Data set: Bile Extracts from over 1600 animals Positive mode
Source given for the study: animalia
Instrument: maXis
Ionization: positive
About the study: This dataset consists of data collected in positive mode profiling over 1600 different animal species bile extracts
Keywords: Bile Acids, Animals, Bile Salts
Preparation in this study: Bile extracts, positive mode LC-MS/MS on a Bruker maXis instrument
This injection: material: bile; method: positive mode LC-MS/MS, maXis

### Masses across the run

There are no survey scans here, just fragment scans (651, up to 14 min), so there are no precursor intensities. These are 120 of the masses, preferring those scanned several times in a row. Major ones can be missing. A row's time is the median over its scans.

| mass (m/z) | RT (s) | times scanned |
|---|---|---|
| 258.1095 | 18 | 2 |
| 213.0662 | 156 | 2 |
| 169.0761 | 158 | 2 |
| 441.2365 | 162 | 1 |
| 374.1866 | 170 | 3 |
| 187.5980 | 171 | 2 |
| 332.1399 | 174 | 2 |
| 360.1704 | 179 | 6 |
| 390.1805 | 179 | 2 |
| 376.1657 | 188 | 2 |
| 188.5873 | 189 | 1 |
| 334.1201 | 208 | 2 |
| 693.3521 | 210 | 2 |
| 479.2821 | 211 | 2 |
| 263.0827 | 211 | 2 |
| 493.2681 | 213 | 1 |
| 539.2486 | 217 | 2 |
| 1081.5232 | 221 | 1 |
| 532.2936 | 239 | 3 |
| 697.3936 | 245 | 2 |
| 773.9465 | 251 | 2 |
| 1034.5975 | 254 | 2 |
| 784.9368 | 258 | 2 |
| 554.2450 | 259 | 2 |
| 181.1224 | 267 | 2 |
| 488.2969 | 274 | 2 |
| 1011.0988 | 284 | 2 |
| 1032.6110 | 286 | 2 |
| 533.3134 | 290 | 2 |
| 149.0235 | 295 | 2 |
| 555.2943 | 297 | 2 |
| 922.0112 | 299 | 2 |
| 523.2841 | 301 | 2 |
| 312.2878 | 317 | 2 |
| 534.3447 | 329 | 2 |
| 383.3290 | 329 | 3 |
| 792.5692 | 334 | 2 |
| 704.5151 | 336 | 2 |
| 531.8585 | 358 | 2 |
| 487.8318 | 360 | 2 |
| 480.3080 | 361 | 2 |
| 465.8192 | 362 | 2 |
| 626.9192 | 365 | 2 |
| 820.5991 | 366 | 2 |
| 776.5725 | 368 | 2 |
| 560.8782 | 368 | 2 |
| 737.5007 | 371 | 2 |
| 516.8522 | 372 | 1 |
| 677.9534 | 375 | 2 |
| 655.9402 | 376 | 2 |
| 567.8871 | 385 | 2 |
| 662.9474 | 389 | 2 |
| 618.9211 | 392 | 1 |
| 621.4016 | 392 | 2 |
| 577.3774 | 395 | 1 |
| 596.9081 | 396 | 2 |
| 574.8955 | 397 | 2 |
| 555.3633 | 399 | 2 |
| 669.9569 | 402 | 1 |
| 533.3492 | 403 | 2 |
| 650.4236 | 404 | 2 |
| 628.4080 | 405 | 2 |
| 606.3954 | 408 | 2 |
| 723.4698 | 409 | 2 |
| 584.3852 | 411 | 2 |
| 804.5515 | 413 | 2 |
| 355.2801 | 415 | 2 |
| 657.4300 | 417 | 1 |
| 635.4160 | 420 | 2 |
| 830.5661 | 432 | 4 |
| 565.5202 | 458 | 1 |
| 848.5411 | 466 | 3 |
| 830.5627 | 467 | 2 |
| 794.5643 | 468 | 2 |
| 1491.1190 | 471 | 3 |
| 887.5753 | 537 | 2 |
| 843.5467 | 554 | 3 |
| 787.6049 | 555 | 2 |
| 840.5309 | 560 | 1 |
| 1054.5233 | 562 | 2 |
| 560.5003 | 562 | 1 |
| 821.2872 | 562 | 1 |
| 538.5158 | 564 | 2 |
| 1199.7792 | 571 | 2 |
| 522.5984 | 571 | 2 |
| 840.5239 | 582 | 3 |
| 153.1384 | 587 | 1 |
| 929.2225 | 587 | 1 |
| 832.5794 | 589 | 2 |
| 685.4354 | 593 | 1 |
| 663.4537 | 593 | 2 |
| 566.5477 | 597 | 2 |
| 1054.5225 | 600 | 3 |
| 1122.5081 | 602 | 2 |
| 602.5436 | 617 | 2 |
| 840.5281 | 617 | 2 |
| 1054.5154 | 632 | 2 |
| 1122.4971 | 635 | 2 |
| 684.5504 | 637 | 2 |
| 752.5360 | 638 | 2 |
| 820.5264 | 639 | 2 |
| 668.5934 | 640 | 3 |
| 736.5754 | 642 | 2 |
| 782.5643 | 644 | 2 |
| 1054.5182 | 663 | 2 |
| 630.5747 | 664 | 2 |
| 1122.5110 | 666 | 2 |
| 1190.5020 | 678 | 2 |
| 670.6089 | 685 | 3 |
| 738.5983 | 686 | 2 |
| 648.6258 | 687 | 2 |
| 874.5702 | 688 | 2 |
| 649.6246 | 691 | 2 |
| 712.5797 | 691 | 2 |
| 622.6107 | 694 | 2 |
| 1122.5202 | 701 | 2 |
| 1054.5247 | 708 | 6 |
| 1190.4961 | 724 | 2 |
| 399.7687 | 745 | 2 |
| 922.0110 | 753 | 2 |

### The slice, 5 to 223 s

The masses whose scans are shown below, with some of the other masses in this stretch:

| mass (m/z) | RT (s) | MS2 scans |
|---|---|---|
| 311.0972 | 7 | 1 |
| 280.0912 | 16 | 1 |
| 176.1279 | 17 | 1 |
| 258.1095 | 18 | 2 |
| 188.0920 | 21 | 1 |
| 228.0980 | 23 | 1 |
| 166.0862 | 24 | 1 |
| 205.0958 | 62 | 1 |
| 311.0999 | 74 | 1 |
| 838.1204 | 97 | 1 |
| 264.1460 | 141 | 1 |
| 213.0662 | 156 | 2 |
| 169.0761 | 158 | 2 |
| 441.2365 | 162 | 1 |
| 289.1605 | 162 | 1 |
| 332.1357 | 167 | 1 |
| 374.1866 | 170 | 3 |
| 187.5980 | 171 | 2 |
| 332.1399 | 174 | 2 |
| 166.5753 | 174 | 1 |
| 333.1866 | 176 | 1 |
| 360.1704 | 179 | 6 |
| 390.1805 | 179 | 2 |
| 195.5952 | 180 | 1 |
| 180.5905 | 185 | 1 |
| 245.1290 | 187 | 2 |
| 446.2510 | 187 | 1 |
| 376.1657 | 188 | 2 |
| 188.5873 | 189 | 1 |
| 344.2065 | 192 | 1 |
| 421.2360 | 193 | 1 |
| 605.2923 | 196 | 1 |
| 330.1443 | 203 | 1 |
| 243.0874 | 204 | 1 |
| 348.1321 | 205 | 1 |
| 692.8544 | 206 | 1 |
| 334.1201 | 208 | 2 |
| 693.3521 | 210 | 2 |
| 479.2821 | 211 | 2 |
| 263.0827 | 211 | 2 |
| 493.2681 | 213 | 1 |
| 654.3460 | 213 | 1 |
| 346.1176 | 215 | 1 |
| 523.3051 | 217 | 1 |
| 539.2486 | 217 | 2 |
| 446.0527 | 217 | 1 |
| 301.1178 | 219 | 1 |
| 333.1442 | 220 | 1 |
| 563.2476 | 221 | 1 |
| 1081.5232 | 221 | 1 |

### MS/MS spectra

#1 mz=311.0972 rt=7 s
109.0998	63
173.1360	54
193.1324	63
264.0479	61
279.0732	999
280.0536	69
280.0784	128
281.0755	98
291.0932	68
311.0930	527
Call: Ranked ion formulas (unconfirmed): C15H20ClN2OS+, score 0.11. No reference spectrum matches.

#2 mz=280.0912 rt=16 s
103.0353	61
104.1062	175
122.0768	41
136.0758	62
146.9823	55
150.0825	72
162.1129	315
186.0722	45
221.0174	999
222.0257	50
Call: [M+Na]+ of C8H20NO6P; best candidate, uncertain: Glycero-3-phosphocholine, C[N+](C)(C)CCOP(=O)([O-])OCC(O)CO.
Fragment ions: m/z 221.0174 C5H11NaO6P+ (loss of C3H9N) | m/z 162.1129 C7H16NO3+ (loss of CH4NaO3P) | m/z 146.9823 C2H5NaO4P+ (loss of C6H15NO2) | m/z 136.0758 C8H10NO+ | m/z 104.1062 C5H14NO+ (loss of C3H6NaO5P)
Structure candidates for C8H20NO6P [M+Na]+, most likely first: 0.58 Glycero-3-phosphocholine, C[N+](C)(C)CCOP(=O)([O-])OCC(O)CO | 0.13 beta-glycerylphosphocholine, C[N+](C)(C)CCOP(=O)([O-])OC(CO)CO | 0.29 none of these

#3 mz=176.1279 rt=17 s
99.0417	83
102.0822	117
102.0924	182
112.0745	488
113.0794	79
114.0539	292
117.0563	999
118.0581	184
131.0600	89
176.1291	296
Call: Likely formula C8H17NO3 ([M+H]+, ion C8H18NO3+). Much of the strong signal is not assigned to this ion.

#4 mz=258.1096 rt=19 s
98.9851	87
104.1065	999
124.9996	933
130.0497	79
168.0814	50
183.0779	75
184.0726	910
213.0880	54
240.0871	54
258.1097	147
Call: Elutes with scan 2, and together they fit one molecule, C8H20NO6P, as [M+Na]+ there and [M+H]+ here. Level 3: C8H20NO6P | [M+H]+ | Glycero-3-phosphocholine or isomer | C[N+](C)(C)CCOP(=O)([O-])OCC(O)CO.
Fragment ions: m/z 258.1097 C8H21NO6P+ (precursor) | m/z 184.0726 C5H15NO4P+ (loss of C3H6O2) | m/z 124.9996 C2H6O4P+ (loss of C6H15NO2) | m/z 104.1065 C5H14NO+ (loss of C3H7O5P) | m/z 98.9851 H4O4P+ (loss of C8H17NO2)

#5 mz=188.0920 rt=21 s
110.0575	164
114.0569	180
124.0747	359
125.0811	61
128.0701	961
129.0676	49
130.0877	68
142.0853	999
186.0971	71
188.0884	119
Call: Tentative composition C8H14NO4+. Another ion of the same compound would help confirm this.
Fragment ions: m/z 142.0853 C7H12NO2+ (loss of CH2O2) | m/z 128.0701 C6H10NO2+ (loss of C2H4O2) | m/z 124.0747 C7H10NO+ (loss of CH2O2 + H2O)

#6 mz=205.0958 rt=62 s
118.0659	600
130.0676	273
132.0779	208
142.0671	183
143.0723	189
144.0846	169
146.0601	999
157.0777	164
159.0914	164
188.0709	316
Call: [M+H]+ of C11H12N2O2; best candidate, uncertain: Tryptophan, NC(Cc1c[nH]c2ccccc12)C(=O)O. This scan alone may not settle the call.
Fragment ions: m/z 188.0709 C11H10NO2+ (loss of NH3) | m/z 159.0914 C10H11N2+ (loss of CH2O2) | m/z 146.0601 C9H8NO+ (loss of C2H5NO) | m/z 118.0659 C8H8N+ (loss of C3H5NO2)
Structure candidates for C11H12N2O2 [M+H]+, most likely first: 0.67 Tryptophan, NC(Cc1c[nH]c2ccccc12)C(=O)O | 0.33 none of these

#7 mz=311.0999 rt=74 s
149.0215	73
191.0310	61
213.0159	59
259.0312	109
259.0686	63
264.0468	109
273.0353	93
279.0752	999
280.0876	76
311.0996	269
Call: [M+H]+ of C15H13F3N2O2; best candidate, uncertain: COC(=O)c1cccnc1Nc1cccc(C(F)(F)F)c1C. This scan alone may not settle the call.
Fragment ions: m/z 311.0996 C15H14F3N2O2+ (precursor) | m/z 279.0752 C14H10F3N2O+ (loss of CH4O) | m/z 213.0159 C10H4F3O2+ (loss of C5H10N2) | m/z 149.0215 C6H4F3O+ (loss of C9H10N2O)
Structure candidates for C15H13F3N2O2 [M+H]+, most likely first: 0.64 COC(=O)c1cccnc1Nc1cccc(C(F)(F)F)c1C | 0.36 none of these

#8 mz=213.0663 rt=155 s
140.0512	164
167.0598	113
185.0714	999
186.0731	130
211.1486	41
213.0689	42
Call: Likely formula C12H8N2O2 ([M+H]+, ion C12H9N2O2+). This scan alone may not settle the call.
Fragment ions: m/z 185.0714 C11H9N2O+ (loss of CO) | m/z 167.0598 C11H7N2+ (loss of CH2O2)
Structure candidates for C12H8N2O2 [M+H]+, most likely first: 0.11 9H-beta-carboline-3-carboxylic acid, O=C(O)c1cc2c3ccccc3nc-2c[nH]1 | 0.04 9H-pyrido[3,4-b]indole-3-carboxylic acid, O=C(O)c1cc2c(cn1)[nH]c1ccccc12 | 0.85 none of these

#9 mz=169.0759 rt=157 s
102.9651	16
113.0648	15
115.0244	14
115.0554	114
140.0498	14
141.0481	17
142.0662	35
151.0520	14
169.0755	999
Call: Ion formula C11H9N2+; adduct and structure open. This scan alone may not settle the call.

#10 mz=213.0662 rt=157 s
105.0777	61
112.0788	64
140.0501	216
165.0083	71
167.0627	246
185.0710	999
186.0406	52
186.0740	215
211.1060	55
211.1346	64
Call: Likely formula C12H8N2O2 ([M+H]+, ion C12H9N2O2+). This scan alone may not settle the call.
Fragment ions: m/z 185.0710 C11H9N2O+ (loss of CO) | m/z 140.0501 C10H6N+ (loss of C2H3NO2)
Structure candidates for C12H8N2O2 [M+H]+, most likely first: 0.11 9H-beta-carboline-3-carboxylic acid, O=C(O)c1cc2c3ccccc3nc-2c[nH]1 | 0.04 9H-pyrido[3,4-b]indole-3-carboxylic acid, O=C(O)c1cc2c(cn1)[nH]c1ccccc12 | 0.85 none of these

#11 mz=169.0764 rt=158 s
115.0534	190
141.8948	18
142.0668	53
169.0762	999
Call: Likely formula C11H8N2 ([M+H]+, ion C11H9N2+).
Fragment ions: m/z 169.0762 C11H9N2+ (precursor) | m/z 115.0534 C9H7+ (loss of C2H2N2)
Structure candidates for C11H8N2 [M+H]+, most likely first: 0.38 Norharman, c1ccc2c(c1)[nH]c1cnccc12 | 0.06 Carboline, c1ccc2c(c1)[nH]c1ncccc12 | 0.56 none of these

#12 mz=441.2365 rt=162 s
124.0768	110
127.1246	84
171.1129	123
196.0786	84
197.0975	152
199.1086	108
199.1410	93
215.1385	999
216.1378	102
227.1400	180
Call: Low-mass fragments fit 124.0768 C7H10NO+. Formula: undetermined. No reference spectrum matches.

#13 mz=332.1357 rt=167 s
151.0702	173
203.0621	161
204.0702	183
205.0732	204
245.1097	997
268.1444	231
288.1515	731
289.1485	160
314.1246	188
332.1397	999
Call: Losses from the precursor: H2O to 314.1246. Formula: undetermined. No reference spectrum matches.

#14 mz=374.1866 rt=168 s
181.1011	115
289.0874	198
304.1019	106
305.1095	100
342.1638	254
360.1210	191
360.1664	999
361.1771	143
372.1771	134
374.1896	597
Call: Tentative composition C20H25FN3O3+. This scan alone may not settle the call. Much of the strong signal is not assigned to this ion.

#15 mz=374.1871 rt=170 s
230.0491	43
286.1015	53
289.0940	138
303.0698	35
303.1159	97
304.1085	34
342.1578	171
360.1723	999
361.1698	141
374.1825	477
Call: Tentative composition C20H25FN3O3+.
Fragment ions: m/z 374.1825 C20H25FN3O3+ (precursor) | m/z 360.1723 C19H23FN3O3+ (loss of CH2) | m/z 342.1578 C19H21FN3O2+ (loss of CH4O)

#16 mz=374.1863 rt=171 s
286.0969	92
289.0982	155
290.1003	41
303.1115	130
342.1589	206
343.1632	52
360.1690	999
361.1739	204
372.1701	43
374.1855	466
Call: Tentative composition C20H25FN3O3+.
Fragment ions: m/z 374.1855 C20H25FN3O3+ (precursor) | m/z 360.1690 C19H23FN3O3+ (loss of CH2) | m/z 342.1589 C19H21FN3O2+ (loss of CH4O) | m/z 303.1115 C16H16FN2O3+ (loss of C4H9N) | m/z 289.0982 C15H14FN2O3+ (loss of C5H11N) | m/z 286.0969 C15H13FN3O2+ (loss of C5H12O)

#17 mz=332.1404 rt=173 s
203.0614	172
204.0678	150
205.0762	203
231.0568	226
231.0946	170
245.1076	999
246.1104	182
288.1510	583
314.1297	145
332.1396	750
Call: Likely formula C17H18FN3O3 ([M+H]+, ion C17H19FN3O3+).
Fragment ions: m/z 332.1396 C17H19FN3O3+ (precursor) | m/z 314.1297 C17H17FN3O2+ (loss of H2O) | m/z 288.1510 C16H19FN3O+ (loss of CO2) | m/z 231.0568 C12H8FN2O2+ (loss of C5H11NO)

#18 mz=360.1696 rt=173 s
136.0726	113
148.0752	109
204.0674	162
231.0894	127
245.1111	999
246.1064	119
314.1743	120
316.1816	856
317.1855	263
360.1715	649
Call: Tentative composition C19H23FN3O3+.
Fragment ions: m/z 360.1715 C19H23FN3O3+ (precursor) | m/z 316.1816 C18H23FN3O+ (loss of CO2) | m/z 231.0894 C16H11N2+ | m/z 136.0726 C3H10N3O3+

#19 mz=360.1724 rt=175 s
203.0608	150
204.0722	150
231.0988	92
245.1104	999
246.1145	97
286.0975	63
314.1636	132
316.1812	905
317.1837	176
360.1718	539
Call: [M+H]+ of C19H22FN3O3; best candidate, uncertain: Enrofloxacin, CCN1CCN(c2cc3c(cc2F)c(=O)c(C(=O)O)cn3C2CC2)CC1.

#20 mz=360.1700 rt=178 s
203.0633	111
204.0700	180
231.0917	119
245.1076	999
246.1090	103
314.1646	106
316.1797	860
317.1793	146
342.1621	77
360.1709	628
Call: C19H22FN3O3, [M+H]+: Enrofloxacin or an isomer (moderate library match). CCN1CCN(c2cc3c(cc2F)c(=O)c(C(=O)O)cn3C2CC2)CC1 Ambiguous: Grepafloxacin (Cc1c(F)c(N2CCNC(C)C2)cc2c1c(=O)c(C(=O)O)cn2C1CC1) fits too.
Fragment ions: m/z 360.1709 C19H23FN3O3+ (precursor) | m/z 342.1621 C19H21FN3O2+ (loss of H2O) | m/z 316.1797 C18H23FN3O+ (loss of CO2) | m/z 314.1646 C18H21FN3O+ (loss of CH2O2)

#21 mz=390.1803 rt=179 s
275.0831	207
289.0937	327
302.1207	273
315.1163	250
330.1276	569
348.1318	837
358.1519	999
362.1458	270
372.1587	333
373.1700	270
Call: Losses from the precursor: CH4O to 358.1519, C3H6 to 348.1318. Formula: undetermined. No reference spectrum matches.

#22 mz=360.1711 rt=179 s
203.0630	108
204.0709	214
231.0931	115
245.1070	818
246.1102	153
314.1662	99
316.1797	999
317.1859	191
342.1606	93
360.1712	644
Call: Formula C19H22FN3O3, ion [M+H]+. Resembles Enrofloxacin (C1CN(CC)CCN1c1cc2c(cc1F)c(=O)c(C(=O)O)cn2C1CC1) but not peak for peak; possibly an isomer.
Fragment ions: m/z 360.1712 C19H23FN3O3+ (precursor) | m/z 342.1606 C19H21FN3O2+ (loss of H2O) | m/z 316.1797 C18H23FN3O+ (loss of CO2) | m/z 314.1662 C18H21FN3O+ (loss of CH2O2)

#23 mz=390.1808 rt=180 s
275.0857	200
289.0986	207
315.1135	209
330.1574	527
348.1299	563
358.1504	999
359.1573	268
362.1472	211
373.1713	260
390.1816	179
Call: Formula only (level 4): C21H22F3N3O, [M+H]+.
Fragment ions: m/z 390.1816 C21H23F3N3O+ (precursor) | m/z 362.1472 C19H19F3N3O+ (loss of C2H4) | m/z 358.1504 C20H19F3N3+ (loss of CH4O) | m/z 348.1299 C18H17F3N3O+ (loss of C3H6)

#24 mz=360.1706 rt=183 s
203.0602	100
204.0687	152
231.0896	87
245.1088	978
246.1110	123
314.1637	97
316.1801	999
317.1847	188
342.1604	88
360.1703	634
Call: [M+H]+ of Enrofloxacin (C19H22FN3O3); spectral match. CCN1CCN(c2cc3c(cc2F)c(=O)c(C(=O)O)cn3C2CC2)CC1 Regioisomers cannot be ruled out by MS2.
Fragment ions: m/z 360.1703 C19H23FN3O3+ (precursor) | m/z 342.1604 C19H21FN3O2+ (loss of H2O) | m/z 316.1801 C18H23FN3O+ (loss of CO2) | m/z 314.1637 C18H21FN3O+ (loss of CH2O2) | m/z 231.0896 C16H11N2+ | m/z 203.0602 C11H8FN2O+ (loss of C8H15NO2)

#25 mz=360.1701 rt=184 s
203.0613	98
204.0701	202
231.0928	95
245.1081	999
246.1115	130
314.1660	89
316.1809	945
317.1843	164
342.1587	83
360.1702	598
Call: C19H22FN3O3, [M+H]+: Enrofloxacin or an isomer (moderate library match). CCN1CCN(c2cc3c(cc2F)c(=O)c(C(=O)O)cn3C2CC2)CC1.
Fragment ions: m/z 360.1702 C19H23FN3O3+ (precursor) | m/z 342.1587 C19H21FN3O2+ (loss of H2O) | m/z 316.1809 C18H23FN3O+ (loss of CO2) | m/z 314.1660 C18H21FN3O+ (loss of CH2O2) | m/z 203.0613 C11H8FN2O+ (loss of C8H15NO2)

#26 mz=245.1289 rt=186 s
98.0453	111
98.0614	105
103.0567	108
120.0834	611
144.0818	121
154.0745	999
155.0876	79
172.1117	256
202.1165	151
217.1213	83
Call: Likely formula C14H16N2O2 ([M+H]+, ion C14H17N2O2+).
Fragment ions: m/z 172.1117 C12H14N+ (loss of C2H3NO2) | m/z 144.0818 C10H10N+ (loss of C4H7NO2)
Structure candidates for C14H16N2O2 [M+H]+, most likely first: 0.28 cyclo(L-Phe-D-Pro), O=C1NC(Cc2ccccc2)C(=O)N2CCCC12 | 0.72 none of these

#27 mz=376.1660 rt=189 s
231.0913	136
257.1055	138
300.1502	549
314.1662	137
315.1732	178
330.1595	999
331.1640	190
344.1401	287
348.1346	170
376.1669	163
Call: Likely formula C19H22FN3O4 ([M+H]+, ion C19H23FN3O4+). Class: Quinolines and derivatives.
Fragment ions: m/z 376.1669 C19H23FN3O4+ (precursor) | m/z 348.1346 C17H19FN3O4+ (loss of C2H4) | m/z 344.1401 C18H19FN3O3+ (loss of CH4O) | m/z 330.1595 C18H21FN3O2+ (loss of CH2O2) | m/z 314.1662 C18H21FN3O+ (loss of CH2O3) | m/z 300.1502 C17H19FN3O+ (loss of C2H4O3)
Structure candidates for C19H22FN3O4 [M+H]+, most likely first: 0.38 CC[N+]1([O-])CCN(c2cc3c(cc2F)c(=O)c(C(=O)O)cn3C2CC2)CC1 | 0.04 CC1CCc2c(N3CC[N+](C)([O-])CC3)c(F)cc3c(=O)c(C(=O)O)cn1c23 (in silico) | 0.58 none of these

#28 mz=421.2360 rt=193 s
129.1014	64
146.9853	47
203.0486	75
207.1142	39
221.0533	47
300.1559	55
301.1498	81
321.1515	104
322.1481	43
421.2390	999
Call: Ranked ion formulas (unconfirmed): C19H37N2O6S+, score 0.14. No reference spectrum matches.

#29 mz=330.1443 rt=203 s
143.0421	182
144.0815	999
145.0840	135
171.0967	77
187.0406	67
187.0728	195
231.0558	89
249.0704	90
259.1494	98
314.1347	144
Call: Tentative composition C17H20N3O4+.
Fragment ions: m/z 144.0815 C10H10N+ (loss of C7H10N2O4)

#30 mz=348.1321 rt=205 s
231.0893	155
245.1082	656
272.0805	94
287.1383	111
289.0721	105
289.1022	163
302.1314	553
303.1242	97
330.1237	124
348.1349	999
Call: Tentative composition C17H19FN3O4+. This scan alone may not settle the call.
Fragment ions: m/z 348.1349 C17H19FN3O4+ (precursor) | m/z 330.1237 C17H17FN3O3+ (loss of H2O) | m/z 302.1314 C16H17FN3O2+ (loss of CH2O2) | m/z 287.1383 C16H19N2O3+ (loss of CFNO) | m/z 272.0805 C14H11FN3O2+ (loss of C3H8O2) | m/z 245.1082 C14H14FN2O+ (loss of C3H5NO3)

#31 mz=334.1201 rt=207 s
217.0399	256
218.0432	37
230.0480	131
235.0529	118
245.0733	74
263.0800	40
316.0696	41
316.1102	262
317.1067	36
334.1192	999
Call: Likely formula C16H16FN3O4 ([M+H]+, ion C16H17FN3O4+).
Fragment ions: m/z 334.1192 C16H17FN3O4+ (precursor) | m/z 316.1102 C16H15FN3O3+ (loss of H2O) | m/z 245.0733 C13H10FN2O2+ (loss of C3H7NO2)
Structure candidates for C16H16FN3O4 [M+H]+, most likely first: 0.11 O=CNCCNc1cc2c(cc1F)c(=O)c(C(=O)O)cn2C1CC1 (in silico) | 0.04 CCn1cc(C(=O)O)c(=O)c2cc(F)c(N3CCNC(=O)C3)cc21 | 0.85 none of these

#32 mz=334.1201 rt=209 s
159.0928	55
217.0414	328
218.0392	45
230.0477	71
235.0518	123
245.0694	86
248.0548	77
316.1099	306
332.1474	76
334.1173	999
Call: Tentative composition C16H17FN3O4+.
Fragment ions: m/z 334.1173 C16H17FN3O4+ (precursor) | m/z 316.1099 C16H15FN3O3+ (loss of H2O) | m/z 235.0518 C11H8FN2O3+ (loss of C5H9NO) | m/z 217.0414 C11H6FN2O2+ (loss of C5H11NO2) | m/z 159.0928 C7H12FN2O+ (loss of C9H5NO3)
Structure candidates for C16H16FN3O4 [M+H]+, most likely first: 0.12 CCn1cc(C(=O)O)c(=O)c2cc(F)c(N3CCNC(=O)C3)cc21 | 0.12 O=CNCCNc1cc2c(cc1F)c(=O)c(C(=O)O)cn2C1CC1 (in silico) | 0.76 none of these

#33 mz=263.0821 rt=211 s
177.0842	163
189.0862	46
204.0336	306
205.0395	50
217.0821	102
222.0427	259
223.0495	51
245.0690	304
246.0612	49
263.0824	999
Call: Tentative composition C13H12FN2O3+. This scan alone may not settle the call.

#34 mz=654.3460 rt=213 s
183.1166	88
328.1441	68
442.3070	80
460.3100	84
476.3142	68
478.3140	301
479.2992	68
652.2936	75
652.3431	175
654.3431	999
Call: Losses from the precursor: C6H8O6 to 478.3140. Formula: undetermined. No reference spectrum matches.

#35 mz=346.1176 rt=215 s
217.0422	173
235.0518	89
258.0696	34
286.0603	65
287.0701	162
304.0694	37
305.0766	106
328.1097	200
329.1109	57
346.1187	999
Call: [M+H]+ of C17H16FN3O4; best candidate, uncertain: 3-oxociprofloxacin, O=C1CN(c2cc3c(cc2F)c(=O)c(C(=O)O)cn3C2CC2)CCN1.
Fragment ions: m/z 346.1187 C17H17FN3O4+ (precursor) | m/z 328.1097 C17H15FN3O3+ (loss of H2O) | m/z 304.0694 C14H11FN3O4+ (loss of C3H6) | m/z 287.0701 C16H12FO4+ (loss of CH5N3) | m/z 286.0603 C14H9FN3O3+ (loss of C3H8O) | m/z 235.0518 C11H8FN2O3+ (loss of C6H9NO)
Structure candidates for C17H16FN3O4 [M+H]+, most likely first: 0.68 3-oxociprofloxacin, O=C1CN(c2cc3c(cc2F)c(=O)c(C(=O)O)cn3C2CC2)CCN1 | 0.32 none of these

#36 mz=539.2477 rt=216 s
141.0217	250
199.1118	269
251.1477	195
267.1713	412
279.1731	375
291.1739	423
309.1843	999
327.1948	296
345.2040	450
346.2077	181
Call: Tentative composition C27H39O11+.
Fragment ions: m/z 345.2040 C21H29O4+ (loss of C6H10O7) | m/z 327.1948 C21H27O3+ | m/z 309.1843 C21H25O2+ | m/z 291.1739 C21H23O+ | m/z 279.1731 C20H23O+ | m/z 267.1713 C19H23O+ | m/z 251.1477 C11H23O6+ | m/z 199.1118 C14H15O+
Structure candidates for C27H38O11 [M+H]+, most likely first: 0.15 CC12CCC(=O)C=C1CCC1C2C(O)CC2(C)C1CCC2(O)C(=O)COC(=O)C(O)C(O)C(O)C(O)C=O | 0.85 none of these

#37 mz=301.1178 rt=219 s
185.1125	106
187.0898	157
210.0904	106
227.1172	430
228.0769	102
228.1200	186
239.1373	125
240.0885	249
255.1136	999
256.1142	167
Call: Likely formula C16H16N2O4 ([M+H]+, ion C16H17N2O4+).
Fragment ions: m/z 255.1136 C15H15N2O2+ (loss of CH2O2) | m/z 227.1172 C14H15N2O+ (loss of C2H2O3) | m/z 210.0904 C14H12NO+ (loss of C2H5NO3)

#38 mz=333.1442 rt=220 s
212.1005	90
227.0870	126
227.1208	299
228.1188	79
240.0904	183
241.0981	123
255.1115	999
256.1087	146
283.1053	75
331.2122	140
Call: Likely formula C17H20N2O5 ([M+H]+, ion C17H21N2O5+).
Fragment ions: m/z 283.1053 C16H15N2O3+ | m/z 255.1115 C15H15N2O2+ (loss of C2H6O3) | m/z 241.0981 C14H13N2O2+ (loss of C3H8O3)

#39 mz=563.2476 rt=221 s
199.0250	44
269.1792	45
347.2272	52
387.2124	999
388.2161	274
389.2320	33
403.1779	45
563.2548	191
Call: Likely formula C27H40O11 ([M+Na]+, ion C27H40NaO11+).
Fragment ions: m/z 387.2124 C21H32NaO5+ (loss of C6H8O6) | m/z 199.0250 C8H7O6+
Structure candidates for C27H40O11 [M+Na]+, most likely first: 0.13 CC12CCC(OC3OC(C(=O)O)C(O)C(O)C3O)CC1CCC1C2C(=O)CC2(C)C1CCC2(O)C(=O)CO | 0.87 none of these

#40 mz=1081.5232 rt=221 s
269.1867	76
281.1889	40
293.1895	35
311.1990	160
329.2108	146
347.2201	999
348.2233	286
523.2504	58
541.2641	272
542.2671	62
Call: Comes out with scan 39, and together they fit one molecule, C27H40O11, as [M+Na]+ there and [2M+H]+ here. So this ion is probably C54H81O22+.
Fragment ions: m/z 347.2201 C21H31O4+ | m/z 329.2108 C21H29O3+ | m/z 311.1990 C21H27O2+

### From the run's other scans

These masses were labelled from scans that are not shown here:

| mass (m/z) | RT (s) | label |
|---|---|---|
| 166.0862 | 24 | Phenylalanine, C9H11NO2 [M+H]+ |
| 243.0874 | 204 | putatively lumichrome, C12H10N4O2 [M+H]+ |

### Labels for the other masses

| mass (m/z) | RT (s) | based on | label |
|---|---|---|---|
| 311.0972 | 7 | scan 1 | unassigned |
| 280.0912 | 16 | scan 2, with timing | probably [M+Na]+ of the molecule that gives 258.1095 (tentatively Glycero-3-phosphocholine or an isomer) |
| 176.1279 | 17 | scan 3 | probably C8H17NO3 [M+H]+ (the spectrum may be mixed) |
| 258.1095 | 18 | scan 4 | tentatively Glycero-3-phosphocholine or an isomer, C8H20NO6P [M+H]+ |
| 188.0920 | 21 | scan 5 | tentatively C8H14NO4+ |
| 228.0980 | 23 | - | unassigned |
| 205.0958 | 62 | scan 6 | tentatively Tryptophan, C11H12N2O2 [M+H]+ |
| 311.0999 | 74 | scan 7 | tentatively COC(=O)c1cccnc1Nc1cccc(C(F)(F)F)c1C, C15H13F3N2O2 [M+H]+ |
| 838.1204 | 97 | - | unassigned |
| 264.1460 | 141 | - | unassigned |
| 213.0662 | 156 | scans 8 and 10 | probably C12H8N2O2 [M+H]+ |
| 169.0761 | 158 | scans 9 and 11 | probably C11H8N2 [M+H]+ |
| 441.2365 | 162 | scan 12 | unassigned |
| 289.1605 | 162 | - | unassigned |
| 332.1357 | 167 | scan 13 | unassigned |
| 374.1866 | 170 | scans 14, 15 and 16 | tentatively C20H25FN3O3+ (the spectrum may be mixed) |
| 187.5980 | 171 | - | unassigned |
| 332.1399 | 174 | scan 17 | probably C17H18FN3O3 [M+H]+ |
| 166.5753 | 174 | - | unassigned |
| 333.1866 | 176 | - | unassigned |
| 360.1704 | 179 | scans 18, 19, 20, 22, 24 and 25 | putatively Enrofloxacin, C19H22FN3O3 [M+H]+ |
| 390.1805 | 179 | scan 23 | probably C21H22F3N3O [M+H]+ |
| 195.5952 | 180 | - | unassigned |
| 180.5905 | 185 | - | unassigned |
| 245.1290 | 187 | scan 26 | probably C14H16N2O2 [M+H]+ |
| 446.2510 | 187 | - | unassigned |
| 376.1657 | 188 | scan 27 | probably C19H22FN3O4 [M+H]+ |
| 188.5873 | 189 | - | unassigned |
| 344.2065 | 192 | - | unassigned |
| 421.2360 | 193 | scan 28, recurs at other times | unassigned (perhaps background, or a peak's tail) |
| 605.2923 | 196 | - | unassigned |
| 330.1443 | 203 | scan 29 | tentatively C17H20N3O4+ |
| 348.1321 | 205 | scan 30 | tentatively C17H19FN3O4+ |
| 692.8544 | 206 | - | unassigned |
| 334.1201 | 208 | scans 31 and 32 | probably C16H16FN3O4 [M+H]+ |
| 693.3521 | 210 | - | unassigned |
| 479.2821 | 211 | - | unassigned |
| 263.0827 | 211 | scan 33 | tentatively C13H12FN2O3+ |
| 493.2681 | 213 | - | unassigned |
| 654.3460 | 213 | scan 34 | unassigned |
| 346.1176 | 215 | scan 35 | tentatively 3-oxociprofloxacin, C17H16FN3O4 [M+H]+ |
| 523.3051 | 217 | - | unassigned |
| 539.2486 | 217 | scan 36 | tentatively C27H39O11+ |
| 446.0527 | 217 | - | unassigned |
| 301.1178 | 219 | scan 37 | probably C16H16N2O4 [M+H]+ |
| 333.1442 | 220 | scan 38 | probably C17H20N2O5 [M+H]+ |
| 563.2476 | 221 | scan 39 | probably C27H40O11 [M+Na]+ |
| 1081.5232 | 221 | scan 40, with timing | probably [2M+H]+ of the molecule that gives 563.2476 (C27H40O11) |

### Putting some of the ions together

- At 18 s, 2 masses probably come from one molecule, tentatively Glycero-3-phosphocholine or an isomer (C8H20NO6P): 258.1095 [M+H]+ and 280.0912 [M+Na]+.
- At 221 s, 2 masses probably come from one molecule, C27H40O11: 563.2476 [M+Na]+ and 1081.5232 [2M+H]+.